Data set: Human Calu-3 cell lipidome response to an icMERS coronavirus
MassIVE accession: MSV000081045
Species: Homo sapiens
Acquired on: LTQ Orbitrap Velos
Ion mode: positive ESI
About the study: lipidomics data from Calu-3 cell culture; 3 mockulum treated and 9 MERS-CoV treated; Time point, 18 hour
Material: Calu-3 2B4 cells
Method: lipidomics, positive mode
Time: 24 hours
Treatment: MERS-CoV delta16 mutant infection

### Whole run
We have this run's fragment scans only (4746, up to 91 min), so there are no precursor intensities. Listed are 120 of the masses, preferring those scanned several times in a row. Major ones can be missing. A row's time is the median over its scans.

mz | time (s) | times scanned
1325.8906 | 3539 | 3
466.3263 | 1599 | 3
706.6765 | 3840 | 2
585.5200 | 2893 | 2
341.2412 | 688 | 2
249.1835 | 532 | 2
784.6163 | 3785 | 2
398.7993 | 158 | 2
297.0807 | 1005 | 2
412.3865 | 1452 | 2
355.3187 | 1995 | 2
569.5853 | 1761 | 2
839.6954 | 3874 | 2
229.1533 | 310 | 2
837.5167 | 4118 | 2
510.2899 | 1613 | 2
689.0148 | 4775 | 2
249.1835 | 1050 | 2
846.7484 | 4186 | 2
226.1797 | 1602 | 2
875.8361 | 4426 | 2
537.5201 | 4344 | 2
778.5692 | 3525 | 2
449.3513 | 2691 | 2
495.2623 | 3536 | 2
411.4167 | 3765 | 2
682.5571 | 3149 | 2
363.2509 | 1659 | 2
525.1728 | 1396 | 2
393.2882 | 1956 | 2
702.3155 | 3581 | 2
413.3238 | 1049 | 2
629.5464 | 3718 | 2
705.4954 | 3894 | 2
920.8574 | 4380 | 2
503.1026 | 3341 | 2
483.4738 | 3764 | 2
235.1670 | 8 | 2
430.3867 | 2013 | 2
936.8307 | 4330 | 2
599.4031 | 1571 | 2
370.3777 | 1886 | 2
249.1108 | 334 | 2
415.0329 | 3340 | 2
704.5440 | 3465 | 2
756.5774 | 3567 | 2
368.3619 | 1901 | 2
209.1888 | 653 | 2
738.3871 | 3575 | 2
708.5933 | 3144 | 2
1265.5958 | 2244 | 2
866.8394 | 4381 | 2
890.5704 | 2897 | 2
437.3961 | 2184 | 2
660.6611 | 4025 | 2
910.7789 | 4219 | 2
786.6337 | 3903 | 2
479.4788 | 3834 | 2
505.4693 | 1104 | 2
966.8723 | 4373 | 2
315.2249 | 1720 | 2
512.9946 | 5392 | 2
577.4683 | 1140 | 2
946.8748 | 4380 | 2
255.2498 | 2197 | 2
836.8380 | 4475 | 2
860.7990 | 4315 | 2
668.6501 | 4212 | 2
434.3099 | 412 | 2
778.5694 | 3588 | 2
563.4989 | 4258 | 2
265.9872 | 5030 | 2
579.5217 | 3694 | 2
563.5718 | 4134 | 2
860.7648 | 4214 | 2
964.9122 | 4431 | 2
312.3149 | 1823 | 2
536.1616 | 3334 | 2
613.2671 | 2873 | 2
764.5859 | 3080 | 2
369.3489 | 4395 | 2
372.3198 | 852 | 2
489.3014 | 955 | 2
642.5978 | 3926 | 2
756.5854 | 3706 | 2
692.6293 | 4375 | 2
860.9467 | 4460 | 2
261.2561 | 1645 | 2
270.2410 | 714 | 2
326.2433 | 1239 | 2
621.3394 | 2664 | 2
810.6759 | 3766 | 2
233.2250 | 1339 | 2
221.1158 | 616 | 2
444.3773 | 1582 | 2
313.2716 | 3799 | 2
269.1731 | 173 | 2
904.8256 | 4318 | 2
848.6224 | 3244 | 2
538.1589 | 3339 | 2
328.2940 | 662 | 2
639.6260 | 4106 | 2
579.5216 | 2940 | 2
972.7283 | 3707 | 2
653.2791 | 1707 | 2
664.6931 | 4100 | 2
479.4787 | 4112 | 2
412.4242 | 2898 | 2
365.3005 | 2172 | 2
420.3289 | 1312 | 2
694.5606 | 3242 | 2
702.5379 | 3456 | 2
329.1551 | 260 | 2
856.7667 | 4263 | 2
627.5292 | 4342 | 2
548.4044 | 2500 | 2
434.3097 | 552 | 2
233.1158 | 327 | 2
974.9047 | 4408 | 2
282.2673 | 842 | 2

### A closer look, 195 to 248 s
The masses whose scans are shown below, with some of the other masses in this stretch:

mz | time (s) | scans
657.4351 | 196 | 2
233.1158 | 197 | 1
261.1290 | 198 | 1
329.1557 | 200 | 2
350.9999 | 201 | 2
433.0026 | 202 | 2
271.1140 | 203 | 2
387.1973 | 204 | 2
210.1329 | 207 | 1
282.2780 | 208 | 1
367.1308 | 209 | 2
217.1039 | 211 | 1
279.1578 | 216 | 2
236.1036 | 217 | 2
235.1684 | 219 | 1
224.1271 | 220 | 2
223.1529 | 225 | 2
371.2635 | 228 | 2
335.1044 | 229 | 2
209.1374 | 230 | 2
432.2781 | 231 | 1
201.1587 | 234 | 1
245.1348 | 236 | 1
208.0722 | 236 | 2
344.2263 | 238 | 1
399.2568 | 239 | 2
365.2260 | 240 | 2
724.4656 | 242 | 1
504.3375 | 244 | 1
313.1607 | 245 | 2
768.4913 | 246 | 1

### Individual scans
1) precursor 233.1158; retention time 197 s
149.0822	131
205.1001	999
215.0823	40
Composition C14H17O3+; not identified further. A better scan would help confirm this. Much of the strong signal is not assigned to this ion.

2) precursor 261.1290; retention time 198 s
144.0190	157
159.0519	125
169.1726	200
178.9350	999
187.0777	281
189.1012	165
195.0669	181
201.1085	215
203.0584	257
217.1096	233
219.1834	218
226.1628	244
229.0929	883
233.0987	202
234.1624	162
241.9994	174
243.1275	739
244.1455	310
Ion formula probably C10H22NaO6+. This ion alone may not settle the call. Much of the strong signal is not assigned to this ion.

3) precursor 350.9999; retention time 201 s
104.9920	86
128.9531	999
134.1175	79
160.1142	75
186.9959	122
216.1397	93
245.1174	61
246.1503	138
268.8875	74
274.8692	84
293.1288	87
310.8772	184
Reads as salt cluster ion (C8H12O8Na5+). A better scan would help confirm this. (p = 0.75)

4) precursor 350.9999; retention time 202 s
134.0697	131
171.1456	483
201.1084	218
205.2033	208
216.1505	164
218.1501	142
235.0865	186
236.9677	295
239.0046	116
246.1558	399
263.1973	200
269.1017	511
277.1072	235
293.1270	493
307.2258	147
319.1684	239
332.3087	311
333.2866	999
Reads as salt cluster ion (C8H12O8Na5+). A better scan would help confirm this. (p = 0.94)

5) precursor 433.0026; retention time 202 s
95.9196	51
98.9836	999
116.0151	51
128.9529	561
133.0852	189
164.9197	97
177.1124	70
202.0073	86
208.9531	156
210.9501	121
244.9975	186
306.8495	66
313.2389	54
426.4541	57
Likely inorganic or metal-containing ion. (p = 0.80)

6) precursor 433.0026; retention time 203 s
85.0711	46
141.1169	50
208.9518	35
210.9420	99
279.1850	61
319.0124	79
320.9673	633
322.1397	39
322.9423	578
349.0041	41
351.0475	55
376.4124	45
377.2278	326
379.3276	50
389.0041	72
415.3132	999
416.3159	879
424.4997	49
Likely inorganic or metal-containing ion. A better scan would help confirm this. (p = 0.78)

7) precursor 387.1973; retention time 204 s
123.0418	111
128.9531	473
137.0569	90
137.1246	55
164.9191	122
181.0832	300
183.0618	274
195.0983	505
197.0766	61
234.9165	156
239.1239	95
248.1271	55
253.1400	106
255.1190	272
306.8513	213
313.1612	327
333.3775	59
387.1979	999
C17H32NaO8+; most likely C17H32O8 as [M+Na]+. No structure assigned. A better scan would help confirm this. (p = 0.75).
Peak assignments: 123.0418 = C5H8NaO2+; 137.0569 = C6H10NaO2+; 181.0832 = C8H14NaO3+; 183.0618 = C7H12NaO4+; 195.0983 = C9H16NaO3+; 239.1239 = C11H20NaO4+; 253.1400 = C12H22NaO4+; 255.1190 = C11H20NaO5+; 313.1612 = C14H26NaO6+; 387.1979 = C17H32NaO8+ (precursor)

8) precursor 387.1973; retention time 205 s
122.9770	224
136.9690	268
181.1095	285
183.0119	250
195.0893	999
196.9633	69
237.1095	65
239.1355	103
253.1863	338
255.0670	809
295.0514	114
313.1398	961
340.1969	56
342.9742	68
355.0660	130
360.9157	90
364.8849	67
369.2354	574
Ion formula probably C17H32NaO8+. A better scan would help confirm this. Much of the strong signal is not assigned to this ion.

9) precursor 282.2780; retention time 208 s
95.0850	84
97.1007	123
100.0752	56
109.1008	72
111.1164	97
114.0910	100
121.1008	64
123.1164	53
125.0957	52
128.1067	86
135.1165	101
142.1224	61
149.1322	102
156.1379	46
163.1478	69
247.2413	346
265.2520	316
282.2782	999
Tentatively the lipid FA 18:1 amide (C18H35NO, [M+H]+). (p = 0.61).
Peak assignments: 95.0850 = C7H11+; 97.1007 = C7H13+; 100.0752 = C5H10NO+; 109.1008 = C8H13+; 111.1164 = C8H15+; 114.0910 = C6H12NO+; 121.1008 = C9H13+; 123.1164 = C9H15+; 125.0957 = C8H13O+; 128.1067 = C7H14NO+; 135.1165 = C10H15+; 142.1224 = C8H16NO+; 149.1322 = C11H17+; 156.1379 = C9H18NO+; 247.2413 = C18H31+; 265.2520 = C18H33O+; 282.2782 = C18H36NO+ (precursor)

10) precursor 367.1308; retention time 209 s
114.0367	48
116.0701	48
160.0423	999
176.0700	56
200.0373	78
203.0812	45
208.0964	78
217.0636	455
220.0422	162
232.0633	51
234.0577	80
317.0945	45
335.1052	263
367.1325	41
[M+H]+ of C17H22N2O5S, probably COC(=O)C(NC(=O)Cc1ccccc1)C1NC(C(=O)O)C(C)(C)S1. (p = 0.72). Likely class: Carboxylic acids and derivatives.
Peak assignments: 114.0367 = C5H8NS+; 116.0701 = C5H10NO2+; 160.0423 = C6H10NO2S+ from *C1NC(C(=O)O)C(C)(C)S1; 176.0700 = C10H10NO2+; 200.0373 = C8H10NO3S+; 203.0812 = C11H11N2O2+; 208.0964 = C11H14NO3+ from *C(NC(=O)Cc1ccccc1)C(=O)OC; 220.0422 = C11H10NO2S+; 232.0633 = C9H14NO4S+ from *C(C(=O)OC)C1NC(C(=O)O)C(C)(C)S1; 234.0577 = C12H12NO2S+; 317.0945 = C16H17N2O3S+; 335.1052 = C16H19N2O4S+; 367.1325 = C17H23N2O5S+ (precursor)
Ranked candidates for C17H22N2O5S [M+H]+: COC(=O)C(NC(=O)Cc1ccccc1)C1NC(C(=O)O)C(C)(C)S1: 72%; none of these: 28%

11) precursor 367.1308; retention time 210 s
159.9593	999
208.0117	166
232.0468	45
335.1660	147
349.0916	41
Composition C17H23N2O5S+; not identified further. A better scan would help confirm this. Much of the strong signal is not assigned to this ion.

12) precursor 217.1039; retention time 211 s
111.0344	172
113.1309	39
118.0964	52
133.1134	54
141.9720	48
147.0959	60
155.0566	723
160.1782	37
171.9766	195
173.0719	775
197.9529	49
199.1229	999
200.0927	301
Ion formula probably C9H14N4NaO+. A better scan would help confirm this. Much of the strong signal is not assigned to this ion.

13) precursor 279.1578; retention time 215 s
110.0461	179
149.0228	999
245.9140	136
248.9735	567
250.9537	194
C16H23O4+; most likely C16H22O4 as [M+H]+. No structure assigned.

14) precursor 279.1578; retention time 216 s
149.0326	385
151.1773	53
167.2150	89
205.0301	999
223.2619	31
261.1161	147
Ion formula probably C16H23O4+. A better scan would help confirm this. Much of the strong signal is not assigned to this ion.

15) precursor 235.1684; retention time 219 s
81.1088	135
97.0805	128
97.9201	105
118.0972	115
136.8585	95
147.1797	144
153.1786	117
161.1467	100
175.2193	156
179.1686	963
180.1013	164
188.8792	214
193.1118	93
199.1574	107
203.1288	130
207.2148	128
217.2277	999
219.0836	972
Ion formula probably C15H23O2+. A better scan would help confirm this. Much of the strong signal is not assigned to this ion.

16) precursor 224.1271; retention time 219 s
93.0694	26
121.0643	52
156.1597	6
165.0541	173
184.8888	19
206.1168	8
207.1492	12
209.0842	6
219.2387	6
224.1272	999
Composition C12H18NO3+; not identified further. A better scan would help confirm this. (p = 0.92).
Peak assignments: 93.0694 = C7H9+; 121.0643 = C8H9O+; 165.0541 = C9H9O3+; 206.1168 = C12H16NO2+; 224.1272 = C12H18NO3+ (precursor)

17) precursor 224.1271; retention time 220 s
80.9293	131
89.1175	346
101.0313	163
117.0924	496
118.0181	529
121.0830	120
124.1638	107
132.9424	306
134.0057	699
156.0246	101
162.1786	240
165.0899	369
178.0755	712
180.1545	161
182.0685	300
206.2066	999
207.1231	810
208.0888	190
Ion formula probably C12H18NO3+. A better scan would help confirm this. Much of the strong signal is not assigned to this ion.

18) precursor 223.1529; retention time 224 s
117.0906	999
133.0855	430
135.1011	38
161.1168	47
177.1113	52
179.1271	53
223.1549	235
[M+H]+ of C10H22O5; best candidate, uncertain: 3,6,9,12-Tetraoxatetradecan-1-ol, CCOCCOCCOCCOCCO. (p = 0.68). Likely class: Organooxygen compounds.
Peak assignments: 117.0906 = C6H13O2+; 133.0855 = C6H13O3+; 161.1168 = C8H17O3+; 177.1113 = C8H17O4+; 179.1271 = C8H19O4+; 223.1549 = C10H23O5+ (precursor)
Ranked candidates for C10H22O5 [M+H]+: 3,6,9,12-Tetraoxatetradecan-1-ol, CCOCCOCCOCCOCCO: 68%; none of these: 32%

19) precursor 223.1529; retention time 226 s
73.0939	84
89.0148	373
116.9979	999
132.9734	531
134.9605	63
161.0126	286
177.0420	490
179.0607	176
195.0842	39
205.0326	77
Composition C10H23O5+; not identified further. A better scan would help confirm this. Much of the strong signal is not assigned to this ion.

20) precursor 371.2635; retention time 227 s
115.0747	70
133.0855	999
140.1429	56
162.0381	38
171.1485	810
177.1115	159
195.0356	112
Small ions: 171.1485 C9H19N2O+, 140.1429 C9H18N+, 133.0855 C6H13O3+. Commonly read as 133.0855 (polyethylene glycol unit), though other structures fit.

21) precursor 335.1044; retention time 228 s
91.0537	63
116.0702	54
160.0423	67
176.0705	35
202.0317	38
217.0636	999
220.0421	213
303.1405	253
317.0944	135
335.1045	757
C16H18N2O4S, [M+H]+: Penicillin G or an isomer (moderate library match). CC1(C)SC2C(N=C(O)Cc3ccccc3)C(=O)N2C1C(=O)O. Compound class: Organic acids and derivatives / Carboxylic acids and derivatives.
Peak assignments: 91.0537 = C7H7+; 116.0702 = C5H10NO2+; 160.0423 = C6H10NO2S+; 176.0705 = C10H10NO2+; 217.0636 = C8H13N2O3S+; 220.0421 = C11H10NO2S+; 317.0944 = C16H17N2O3S+; 335.1045 = C16H19N2O4S+ (precursor)

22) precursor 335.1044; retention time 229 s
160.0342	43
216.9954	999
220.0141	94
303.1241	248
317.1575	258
[M+H]+ of C16H18N2O4S; probably Penicillin G, CC1(C)SC2C(NC(=O)Cc3ccccc3)C(=O)N2C1C(=O)O or a near isomer. A better scan would help confirm this. (p = 0.83)

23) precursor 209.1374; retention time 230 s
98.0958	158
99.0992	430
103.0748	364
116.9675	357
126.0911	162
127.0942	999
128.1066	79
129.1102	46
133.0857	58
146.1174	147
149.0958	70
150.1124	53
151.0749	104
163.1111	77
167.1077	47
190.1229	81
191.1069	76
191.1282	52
Ion formula probably C9H21O5+.

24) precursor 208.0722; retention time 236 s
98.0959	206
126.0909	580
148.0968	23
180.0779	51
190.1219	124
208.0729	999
Small ions: 126.0909 C7H12NO+, 98.0959 C6H12N+. Candidate ion formulas, none certain: C7H15NO4P+ 0.32.

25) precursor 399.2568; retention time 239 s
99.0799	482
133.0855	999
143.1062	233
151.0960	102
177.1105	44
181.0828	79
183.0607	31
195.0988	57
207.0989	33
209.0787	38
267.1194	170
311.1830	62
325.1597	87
Small ions: 143.1062 C8H15O2+, 133.0855 C6H13O3+, 99.0799 C6H11O+. Commonly read as 133.0855 (polyethylene glycol unit), though other structures fit.

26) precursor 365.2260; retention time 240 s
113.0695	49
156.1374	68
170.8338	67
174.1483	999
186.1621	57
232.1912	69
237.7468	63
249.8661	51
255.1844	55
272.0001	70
Small ions: 174.1483 C9H20NO2+. Candidate ion formulas, none certain: C16H33N2O7+ 0.13.

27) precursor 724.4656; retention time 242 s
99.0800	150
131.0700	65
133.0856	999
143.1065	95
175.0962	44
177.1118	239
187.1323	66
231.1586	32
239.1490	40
Ion formula probably C32H70NO16+. (p = 0.65).
Peak assignments: 99.0800 = C6H11O+; 131.0700 = C6H11O3+; 133.0856 = C6H13O3+; 143.1065 = C8H15O2+; 175.0962 = C8H15O4+; 177.1118 = C8H17O4+; 187.1323 = C10H19O3+; 239.1490 = C10H23O6+
Ranked candidates for C32H66O16 [M+NH4]+: OCCOCCOCCOCCOCCOCCOCCOCCCCOCCOCCOCCOCCOCCOCCOCCO (in silico): 16%; none of these: 84%

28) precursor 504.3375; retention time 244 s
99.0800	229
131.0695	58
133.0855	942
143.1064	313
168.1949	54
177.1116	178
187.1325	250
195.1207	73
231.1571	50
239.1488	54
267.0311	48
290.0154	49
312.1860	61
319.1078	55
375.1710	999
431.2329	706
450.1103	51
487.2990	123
Small ions: 143.1064 C8H15O2+, 133.0855 C6H13O3+, 99.0800 C6H11O+. Commonly read as 133.0855 (polyethylene glycol unit), though other structures fit.

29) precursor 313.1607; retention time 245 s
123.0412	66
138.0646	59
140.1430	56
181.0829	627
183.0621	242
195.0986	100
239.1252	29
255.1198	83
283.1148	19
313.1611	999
C14H26NaO6+; most likely C14H26O6 as [M+Na]+. No structure assigned. (p = 0.87).
Peak assignments: 123.0412 = C5H8NaO2+; 181.0829 = C8H14NaO3+; 183.0621 = C7H12NaO4+; 195.0986 = C9H16NaO3+; 239.1252 = C11H20NaO4+; 255.1198 = C11H20NaO5+; 313.1611 = C14H26NaO6+ (precursor)

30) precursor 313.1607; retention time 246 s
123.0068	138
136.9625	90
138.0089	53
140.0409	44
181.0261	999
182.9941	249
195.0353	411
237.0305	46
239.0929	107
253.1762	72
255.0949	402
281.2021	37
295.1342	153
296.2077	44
Ion formula probably C14H26NaO6+. A better scan would help confirm this. Much of the strong signal is not assigned to this ion.

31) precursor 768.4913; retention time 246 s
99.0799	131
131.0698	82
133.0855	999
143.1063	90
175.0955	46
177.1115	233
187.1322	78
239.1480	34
Small ions: 143.1063 C8H15O2+, 133.0855 C6H13O3+, 131.0698 C6H11O3+, 99.0799 C6H11O+. Commonly read as 133.0855 (polyethylene glycol unit), though other structures fit.

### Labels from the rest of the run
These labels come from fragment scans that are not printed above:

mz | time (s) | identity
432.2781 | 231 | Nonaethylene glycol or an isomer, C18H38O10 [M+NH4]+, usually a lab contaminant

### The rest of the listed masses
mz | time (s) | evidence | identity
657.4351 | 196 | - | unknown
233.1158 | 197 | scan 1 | probably C14H17O3+ (the spectrum may be mixed)
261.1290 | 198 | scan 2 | tentatively C10H22NaO6+ (the spectrum may be mixed)
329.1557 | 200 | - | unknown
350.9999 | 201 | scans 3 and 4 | probably a salt cluster ion
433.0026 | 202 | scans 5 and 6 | probably an inorganic or metal-containing ion
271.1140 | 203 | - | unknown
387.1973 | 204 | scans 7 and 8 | probably C17H32O8 [M+Na]+
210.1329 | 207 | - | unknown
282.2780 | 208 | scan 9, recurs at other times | tentatively FA 18:1 amide, C18H35NO [M+H]+, usually a lab contaminant (perhaps background, or a peak's tail)
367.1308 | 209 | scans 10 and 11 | likely COC(=O)C(NC(=O)Cc1ccccc1)C1NC(C(=O)O)C(C)(C)S1, C17H22N2O5S [M+H]+
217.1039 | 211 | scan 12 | tentatively C9H14N4NaO+ (the spectrum may be mixed)
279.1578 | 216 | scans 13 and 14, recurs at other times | probably C16H22O4 [M+H]+ (perhaps background, or a peak's tail)
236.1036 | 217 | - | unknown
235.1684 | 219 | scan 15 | tentatively C15H23O2+ (the spectrum may be mixed)
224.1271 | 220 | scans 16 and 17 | probably C12H18NO3+
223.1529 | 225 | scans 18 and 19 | tentatively 3,6,9,12-Tetraoxatetradecan-1-ol, C10H22O5 [M+H]+, usually a lab contaminant
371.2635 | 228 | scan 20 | unknown
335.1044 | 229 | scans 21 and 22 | likely Penicillin G or an isomer, C16H18N2O4S [M+H]+
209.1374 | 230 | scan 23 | tentatively C9H21O5+
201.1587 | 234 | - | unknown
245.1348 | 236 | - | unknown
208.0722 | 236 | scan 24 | unknown
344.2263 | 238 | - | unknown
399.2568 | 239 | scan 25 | unknown
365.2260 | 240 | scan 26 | unknown
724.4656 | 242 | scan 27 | tentatively C32H70NO16+, in a PEG-type series, so probably a contaminant
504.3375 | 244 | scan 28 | unknown
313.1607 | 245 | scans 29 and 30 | probably C14H26O6 [M+Na]+
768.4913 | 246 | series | likely an ethoxylated polymer, in a series with steps of C2H4O